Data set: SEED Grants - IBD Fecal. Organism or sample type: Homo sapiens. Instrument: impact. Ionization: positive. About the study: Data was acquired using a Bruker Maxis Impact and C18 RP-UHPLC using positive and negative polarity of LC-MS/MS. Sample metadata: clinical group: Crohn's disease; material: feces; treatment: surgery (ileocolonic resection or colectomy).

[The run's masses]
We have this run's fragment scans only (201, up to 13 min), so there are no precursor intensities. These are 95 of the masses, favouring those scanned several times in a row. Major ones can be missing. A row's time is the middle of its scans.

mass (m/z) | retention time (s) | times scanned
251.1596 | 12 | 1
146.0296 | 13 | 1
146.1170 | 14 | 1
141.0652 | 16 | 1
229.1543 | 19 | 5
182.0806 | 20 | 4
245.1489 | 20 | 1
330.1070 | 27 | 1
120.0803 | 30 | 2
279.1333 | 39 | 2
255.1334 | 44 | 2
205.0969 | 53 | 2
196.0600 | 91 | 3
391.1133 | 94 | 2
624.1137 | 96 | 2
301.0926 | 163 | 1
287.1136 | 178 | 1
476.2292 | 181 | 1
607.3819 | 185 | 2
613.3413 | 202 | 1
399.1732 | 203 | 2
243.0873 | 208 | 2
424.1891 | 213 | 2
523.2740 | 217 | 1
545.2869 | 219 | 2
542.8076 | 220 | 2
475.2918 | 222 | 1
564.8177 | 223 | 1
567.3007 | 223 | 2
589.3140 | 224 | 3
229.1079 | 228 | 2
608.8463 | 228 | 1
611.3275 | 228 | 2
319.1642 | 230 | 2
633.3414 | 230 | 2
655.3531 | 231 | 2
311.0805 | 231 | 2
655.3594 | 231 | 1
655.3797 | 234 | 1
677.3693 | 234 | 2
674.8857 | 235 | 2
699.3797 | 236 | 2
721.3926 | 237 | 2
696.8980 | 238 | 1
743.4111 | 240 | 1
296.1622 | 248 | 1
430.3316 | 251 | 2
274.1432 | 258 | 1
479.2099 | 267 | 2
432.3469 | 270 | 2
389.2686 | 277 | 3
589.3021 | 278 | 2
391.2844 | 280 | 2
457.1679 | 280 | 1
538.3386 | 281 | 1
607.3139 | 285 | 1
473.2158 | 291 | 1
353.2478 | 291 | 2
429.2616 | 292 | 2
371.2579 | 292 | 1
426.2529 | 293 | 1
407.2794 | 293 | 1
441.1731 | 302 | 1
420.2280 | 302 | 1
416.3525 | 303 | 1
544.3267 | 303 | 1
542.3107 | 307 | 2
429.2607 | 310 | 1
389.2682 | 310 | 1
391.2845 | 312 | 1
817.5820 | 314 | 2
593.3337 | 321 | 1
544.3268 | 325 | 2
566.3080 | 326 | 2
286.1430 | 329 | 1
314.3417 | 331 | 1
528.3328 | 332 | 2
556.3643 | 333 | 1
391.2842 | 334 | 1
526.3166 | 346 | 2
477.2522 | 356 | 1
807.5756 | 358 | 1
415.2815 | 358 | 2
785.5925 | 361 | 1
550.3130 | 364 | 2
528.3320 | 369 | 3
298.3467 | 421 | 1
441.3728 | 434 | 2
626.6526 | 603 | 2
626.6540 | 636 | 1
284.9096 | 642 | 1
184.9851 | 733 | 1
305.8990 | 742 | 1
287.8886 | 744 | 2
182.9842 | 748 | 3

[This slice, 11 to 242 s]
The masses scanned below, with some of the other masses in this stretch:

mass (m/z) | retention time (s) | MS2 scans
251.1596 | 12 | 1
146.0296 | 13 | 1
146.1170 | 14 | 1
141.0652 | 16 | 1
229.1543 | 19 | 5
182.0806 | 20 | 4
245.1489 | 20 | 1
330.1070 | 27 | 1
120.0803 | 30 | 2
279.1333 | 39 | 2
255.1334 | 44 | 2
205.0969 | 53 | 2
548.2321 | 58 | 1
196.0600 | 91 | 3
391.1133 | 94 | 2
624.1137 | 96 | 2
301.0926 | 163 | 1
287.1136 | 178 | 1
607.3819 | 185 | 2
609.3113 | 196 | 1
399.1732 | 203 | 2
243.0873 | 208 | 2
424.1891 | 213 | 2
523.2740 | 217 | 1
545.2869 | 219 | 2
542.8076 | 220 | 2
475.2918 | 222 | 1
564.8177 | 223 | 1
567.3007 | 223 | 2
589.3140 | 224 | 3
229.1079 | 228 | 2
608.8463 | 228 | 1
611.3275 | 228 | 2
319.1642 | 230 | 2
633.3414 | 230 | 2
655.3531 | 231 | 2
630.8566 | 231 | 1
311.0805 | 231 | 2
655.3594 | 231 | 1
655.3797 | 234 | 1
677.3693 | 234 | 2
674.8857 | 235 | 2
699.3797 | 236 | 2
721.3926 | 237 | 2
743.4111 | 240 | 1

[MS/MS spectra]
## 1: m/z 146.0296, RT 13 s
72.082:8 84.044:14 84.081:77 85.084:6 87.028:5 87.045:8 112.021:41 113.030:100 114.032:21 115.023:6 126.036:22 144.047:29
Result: Formula: undetermined. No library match.

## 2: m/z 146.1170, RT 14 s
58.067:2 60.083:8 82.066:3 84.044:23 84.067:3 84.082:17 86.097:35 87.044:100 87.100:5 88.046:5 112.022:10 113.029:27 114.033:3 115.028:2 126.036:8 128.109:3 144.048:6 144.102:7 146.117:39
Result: Tentatively Acetylcholine, CC(=O)OCC[N+](C)(C)C (C7H16NO2, [M]+). This scan alone may not settle the call.
Possible structures for C7H16NO2 [M]+ (probability): Acetylcholine, CC(=O)OCC[N+](C)(C)C: 0.52; Deoxycarnitine, C[N+](C)(C)CCCC(=O)O: 0.09; none of these: 0.39
Peaks: 146.117 C7H16NO2+ precursor; 87.044 C4H7O2+ loss of C3H9N; 86.097 C5H12N+ loss of C2H4O2; 84.044 C4H6NO+

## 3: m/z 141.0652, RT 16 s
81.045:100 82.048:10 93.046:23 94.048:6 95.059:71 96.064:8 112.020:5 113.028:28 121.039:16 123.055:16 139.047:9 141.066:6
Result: Tentatively imidazole propionate, O=C(O)CCc1c[nH]cn1 (C6H8N2O2, [M+H]+). Class: Azoles. This scan alone may not settle the call.
Possible structures for C6H8N2O2 [M+H]+ (probability): imidazole propionate, O=C(O)CCc1c[nH]cn1: 0.65; none of these: 0.35
Peaks: 141.066 C6H9N2O2+ precursor; 123.055 C6H7N2O+ loss of H2O; 95.059 C5H7N2+ loss of CH2O2; 81.045 C4H5N2+ loss of C2H4O2

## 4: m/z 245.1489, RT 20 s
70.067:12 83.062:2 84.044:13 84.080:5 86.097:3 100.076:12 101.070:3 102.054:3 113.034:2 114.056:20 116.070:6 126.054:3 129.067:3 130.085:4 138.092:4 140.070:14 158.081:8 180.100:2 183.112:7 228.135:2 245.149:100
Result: Composition C11H21N2O4+; not identified further. Class: Carboxylic acids and derivatives.
Peaks: 245.149 C11H21N2O4+ precursor; 183.112 C9H15N2O2+ loss of C2H6O2; 158.081 C7H12NO3+ loss of C4H9NO; 140.070 C7H10NO2+; 138.092 C8H12NO+; 130.085 C6H12NO2+; 126.054 C6H8NO2+; 116.070 C5H10NO2+; 113.034 C4H5N2O2+; 102.054 C4H8NO2+; 100.076 C5H10NO+; 86.097 C5H12N+; 84.080 C5H10N+; 84.044 C4H6NO+

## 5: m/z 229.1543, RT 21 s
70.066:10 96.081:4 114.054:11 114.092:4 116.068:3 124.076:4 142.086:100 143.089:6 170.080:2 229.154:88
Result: Tentatively Tmap, CC(C(=O)N1CCCC1C(=O)[O-])[N+](C)(C)C (C11H21N2O3, [M]+).
Possible structures (probability): Tmap, CC(C(=O)N1CCCC1C(=O)[O-])[N+](C)(C)C as [M]+: 0.69; C[N+](C)(C)CCC(=O)N1CCCC1C(=O)O as [M]+ (in silico): 0.03; none of these: 0.28
Peaks: 229.154 C11H21N2O3+ precursor; 142.086 C7H12NO2+ loss of C4H9NO; 124.076 C7H10NO+; 114.092 C6H12NO+; 114.054 C5H8NO2+; 70.066 C4H8N+

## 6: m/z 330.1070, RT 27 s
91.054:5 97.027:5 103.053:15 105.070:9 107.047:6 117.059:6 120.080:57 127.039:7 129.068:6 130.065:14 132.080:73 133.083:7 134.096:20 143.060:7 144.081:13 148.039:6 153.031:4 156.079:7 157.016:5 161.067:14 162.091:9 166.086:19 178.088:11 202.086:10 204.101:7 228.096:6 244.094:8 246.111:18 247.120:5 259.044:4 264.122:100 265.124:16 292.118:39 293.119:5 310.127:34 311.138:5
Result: By mass alone: 144.081 C10H10N+, 143.060 C9H7N2+, 134.096 C9H12N+, 132.080 C9H10N+, 130.065 C9H8N+, 127.039 C6H7O3+, 120.080 C8H10N+, 105.070 C8H9+, 103.053 C8H7+. Formula: undetermined. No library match.

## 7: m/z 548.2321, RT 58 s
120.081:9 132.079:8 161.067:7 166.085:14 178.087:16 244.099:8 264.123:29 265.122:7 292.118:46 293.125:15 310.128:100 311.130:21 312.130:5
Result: Ion formula probably C24H38NO13+.
Peaks: 310.128 C15H20NO6+; 293.125 C15H19NO5+•; 292.118 C15H18NO5+; 265.122 C18H17O2+; 264.123 C14H18NO4+; 178.087 C10H12NO2+; 166.085 C9H12NO2+; 120.081 C8H10N+

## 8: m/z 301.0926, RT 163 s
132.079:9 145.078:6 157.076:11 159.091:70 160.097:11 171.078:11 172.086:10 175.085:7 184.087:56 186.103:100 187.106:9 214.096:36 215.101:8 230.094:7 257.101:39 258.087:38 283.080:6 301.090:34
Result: Tentatively 2-(7,8-dimethyl-2,4-dioxobenzo[g]pteridin-10-yl)acetic acid, Cc1cc2nc3c(=O)[nH]c(=O)nc-3n(CC(=O)O)c2cc1C (C14H12N4O4, [M+H]+). Class: Pteridines and derivatives.
Possible structures for C14H12N4O4 [M+H]+ (probability): 2-(7,8-dimethyl-2,4-dioxobenzo[g]pteridin-10-yl)acetic acid, Cc1cc2nc3c(=O)[nH]c(=O)nc-3n(CC(=O)O)c2cc1C: 0.63; none of these: 0.37
Peaks: 301.090 C14H13N4O4+ precursor; 283.080 C14H11N4O3+ loss of H2O; 258.087 C13H12N3O3+ loss of HNCO; 257.101 C13H13N4O2+ loss of CO2; 214.096 C12H12N3O+ loss of C2HNO3; 186.103 C11H12N3+; 184.087 C11H10N3+; 172.086 C10H10N3+; 171.078 C10H9N3+•; 159.091 C10H11N2+; 157.076 C10H9N2+; 132.079 C9H10N+

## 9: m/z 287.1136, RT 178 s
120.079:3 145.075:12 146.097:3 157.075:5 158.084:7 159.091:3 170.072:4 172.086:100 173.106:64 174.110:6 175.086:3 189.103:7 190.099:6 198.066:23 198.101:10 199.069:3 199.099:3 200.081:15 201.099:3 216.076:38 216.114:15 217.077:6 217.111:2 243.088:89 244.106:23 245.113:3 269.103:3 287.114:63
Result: Likely 10-(2-hydroxyethyl)-7,8-dimethylbenzo[g]pteridine-2,4-dione, Cc1cc2nc3c(=O)[nH]c(=O)nc-3n(CCO)c2cc1C (C14H14N4O3, [M+H]+). Class: Pteridines and derivatives.
Possible structures for C14H14N4O3 [M+H]+ (probability): 10-(2-hydroxyethyl)-7,8-dimethylbenzo[g]pteridine-2,4-dione, Cc1cc2nc3c(=O)[nH]c(=O)nc-3n(CCO)c2cc1C: 0.77; none of these: 0.23
Peaks: 287.114 C14H15N4O3+ precursor; 244.106 C13H14N3O2+ loss of HNCO; 243.088 C12H11N4O2+ loss of C2H4O; 216.114 C12H14N3O+ loss of C2HNO2; 216.076 C11H10N3O2+ loss of C3H5NO; 200.081 C11H10N3O+ loss of C3H5NO2; 198.101 C12H12N3+ loss of C2H3NO3; 198.066 C11H8N3O+ loss of C3H7NO2; 189.103 C11H13N2O+ loss of C3H2N2O2; 173.106 C11H13N2+; 172.086 C10H10N3+; 157.075 C10H9N2+; 145.075 C9H9N2+

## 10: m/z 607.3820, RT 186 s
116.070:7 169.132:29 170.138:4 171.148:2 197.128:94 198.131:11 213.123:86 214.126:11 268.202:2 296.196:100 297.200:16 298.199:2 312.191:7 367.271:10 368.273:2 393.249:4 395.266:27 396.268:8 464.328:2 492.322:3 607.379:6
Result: [M+H]+ of C30H50N6O7; a weak lead is CC(C)C(NC(=O)C1CCCN1)C(=O)NC(C(=O)NC(C(=O)N1CCCC1C(=O)N1CCCC1C(=O)O)C(C)C)C(C)C or something close to it. Class: Polypeptides.
Peaks: 607.379 C30H51N6O7+ precursor; 393.249 C20H33N4O4+; 312.191 C15H26N3O4+; 296.196 C15H26N3O3+; 213.123 C10H17N2O3+; 197.128 C10H17N2O2+; 169.132 C9H17N2O+; 116.070 C5H10NO2+

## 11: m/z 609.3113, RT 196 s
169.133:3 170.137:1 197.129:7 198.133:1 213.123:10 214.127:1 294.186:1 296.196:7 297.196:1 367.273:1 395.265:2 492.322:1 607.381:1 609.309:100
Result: Ion formula probably C26H50NaO14+. This ion alone may not settle the call.

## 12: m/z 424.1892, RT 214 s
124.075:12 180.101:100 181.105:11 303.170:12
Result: Formula candidates: C20H30N3O5S+ 0.11. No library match.

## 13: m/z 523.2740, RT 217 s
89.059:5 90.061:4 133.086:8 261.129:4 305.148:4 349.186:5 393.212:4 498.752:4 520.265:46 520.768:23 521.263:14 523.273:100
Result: By mass alone: 133.086 C6H13O3+, 89.059 C4H9O2+. Formula: undetermined. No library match.

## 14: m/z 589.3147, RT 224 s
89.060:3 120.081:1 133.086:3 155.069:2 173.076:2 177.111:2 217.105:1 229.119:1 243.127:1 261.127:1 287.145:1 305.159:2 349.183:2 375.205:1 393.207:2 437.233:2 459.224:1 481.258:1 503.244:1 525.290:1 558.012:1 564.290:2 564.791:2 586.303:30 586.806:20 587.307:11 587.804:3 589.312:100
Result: By mass alone: 133.086 C6H13O3+, 89.060 C4H9O2+. Formula: undetermined. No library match.

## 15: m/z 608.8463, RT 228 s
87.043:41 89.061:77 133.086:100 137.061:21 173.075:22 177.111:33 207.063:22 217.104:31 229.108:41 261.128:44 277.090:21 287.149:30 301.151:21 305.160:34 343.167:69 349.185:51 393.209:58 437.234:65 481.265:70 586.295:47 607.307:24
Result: By mass alone: 133.086 C6H13O3+, 87.043 C4H7O2+. Formula: undetermined. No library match.

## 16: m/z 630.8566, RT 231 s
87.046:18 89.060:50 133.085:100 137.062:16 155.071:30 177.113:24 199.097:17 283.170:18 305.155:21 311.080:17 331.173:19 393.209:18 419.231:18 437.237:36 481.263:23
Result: By mass alone: 155.071 C8H11O3+, 89.060 C4H9O2+. Formula: undetermined. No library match.

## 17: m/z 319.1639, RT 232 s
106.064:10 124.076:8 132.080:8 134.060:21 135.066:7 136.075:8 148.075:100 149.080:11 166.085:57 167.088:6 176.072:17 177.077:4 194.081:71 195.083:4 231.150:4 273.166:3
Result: Ion C17H23N2O4+, likely [M+H]+ of C17H22N2O4; structure open.
Peaks: 194.081 C10H12NO3+; 166.085 C9H12NO2+; 148.075 C9H10NO+; 136.075 C8H10NO+; 134.060 C8H8NO+; 132.080 C9H10N+; 106.064 C7H8N+

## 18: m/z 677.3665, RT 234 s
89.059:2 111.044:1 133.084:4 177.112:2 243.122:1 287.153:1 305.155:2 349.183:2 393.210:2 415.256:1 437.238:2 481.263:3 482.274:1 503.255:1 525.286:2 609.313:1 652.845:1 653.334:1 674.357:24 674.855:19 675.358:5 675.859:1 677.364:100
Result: By mass alone: 111.044 C6H7O2+, 89.059 C4H9O2+. Formula: undetermined. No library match.

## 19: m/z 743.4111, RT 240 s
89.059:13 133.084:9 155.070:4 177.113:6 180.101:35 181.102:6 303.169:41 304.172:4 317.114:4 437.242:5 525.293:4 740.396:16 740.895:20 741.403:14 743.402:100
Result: By mass alone: 155.070 C8H11O3+, 89.059 C4H9O2+. Formula: undetermined. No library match.

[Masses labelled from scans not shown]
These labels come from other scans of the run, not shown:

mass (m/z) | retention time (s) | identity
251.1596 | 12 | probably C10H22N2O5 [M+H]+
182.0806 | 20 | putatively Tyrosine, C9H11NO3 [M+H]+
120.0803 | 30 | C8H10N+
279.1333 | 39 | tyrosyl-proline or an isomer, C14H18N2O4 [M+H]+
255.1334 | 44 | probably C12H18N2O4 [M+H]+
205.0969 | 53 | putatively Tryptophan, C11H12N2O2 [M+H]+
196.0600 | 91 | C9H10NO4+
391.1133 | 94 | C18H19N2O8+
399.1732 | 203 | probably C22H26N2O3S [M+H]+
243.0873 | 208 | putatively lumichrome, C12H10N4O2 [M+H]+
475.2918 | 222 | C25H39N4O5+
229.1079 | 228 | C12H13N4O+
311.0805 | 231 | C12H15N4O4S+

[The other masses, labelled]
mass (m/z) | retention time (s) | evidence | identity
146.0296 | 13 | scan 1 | unassigned
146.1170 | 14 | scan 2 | tentatively Acetylcholine, C7H16NO2 [M]+
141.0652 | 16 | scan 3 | tentatively imidazole propionate, C6H8N2O2 [M+H]+
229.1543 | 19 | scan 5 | tentatively Tmap, C11H21N2O3 [M]+
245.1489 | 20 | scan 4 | C11H21N2O4+
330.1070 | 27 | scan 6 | unassigned
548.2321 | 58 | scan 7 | tentatively C24H38NO13+
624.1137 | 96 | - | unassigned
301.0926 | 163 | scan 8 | tentatively 2-(7,8-dimethyl-2,4-dioxobenzo[g]pteridin-10-yl)acetic acid, C14H12N4O4 [M+H]+
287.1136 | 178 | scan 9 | likely 10-(2-hydroxyethyl)-7,8-dimethylbenzo[g]pteridine-2,4-dione, C14H14N4O3 [M+H]+
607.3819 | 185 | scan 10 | tentatively CC(C)C(NC(=O)C1CCCN1)C(=O)NC(C(=O)NC(C(=O)N1CCCC1C(=O)N1CCCC1C(=O)O)C(C)C)C(C)C or an isomer, C30H50N6O7 [M+H]+
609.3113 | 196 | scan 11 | tentatively C26H50NaO14+
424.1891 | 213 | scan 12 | unassigned
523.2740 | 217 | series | probably an ethoxylated polymer, one of a series 44.026 Da apart in neutral mass
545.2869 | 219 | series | probably an ethoxylated polymer, one of a series 44.026 Da apart in neutral mass
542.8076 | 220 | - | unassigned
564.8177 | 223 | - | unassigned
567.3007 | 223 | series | probably an ethoxylated polymer, one of a series 44.026 Da apart in neutral mass
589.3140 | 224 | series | probably an ethoxylated polymer, one of a series 44.026 Da apart in neutral mass
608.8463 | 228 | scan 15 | unassigned
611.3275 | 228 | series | probably an ethoxylated polymer, one of a series 44.026 Da apart in neutral mass
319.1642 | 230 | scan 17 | probably C17H22N2O4 [M+H]+
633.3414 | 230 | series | probably an ethoxylated polymer, one of a series 44.026 Da apart in neutral mass
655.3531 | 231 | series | probably an ethoxylated polymer, one of a series 44.026 Da apart in neutral mass
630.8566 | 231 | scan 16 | unassigned
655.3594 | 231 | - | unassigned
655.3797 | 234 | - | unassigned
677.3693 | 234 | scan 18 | unassigned
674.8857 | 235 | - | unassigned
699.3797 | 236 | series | probably an ethoxylated polymer, one of a series 44.026 Da apart in neutral mass
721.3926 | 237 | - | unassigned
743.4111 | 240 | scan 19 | unassigned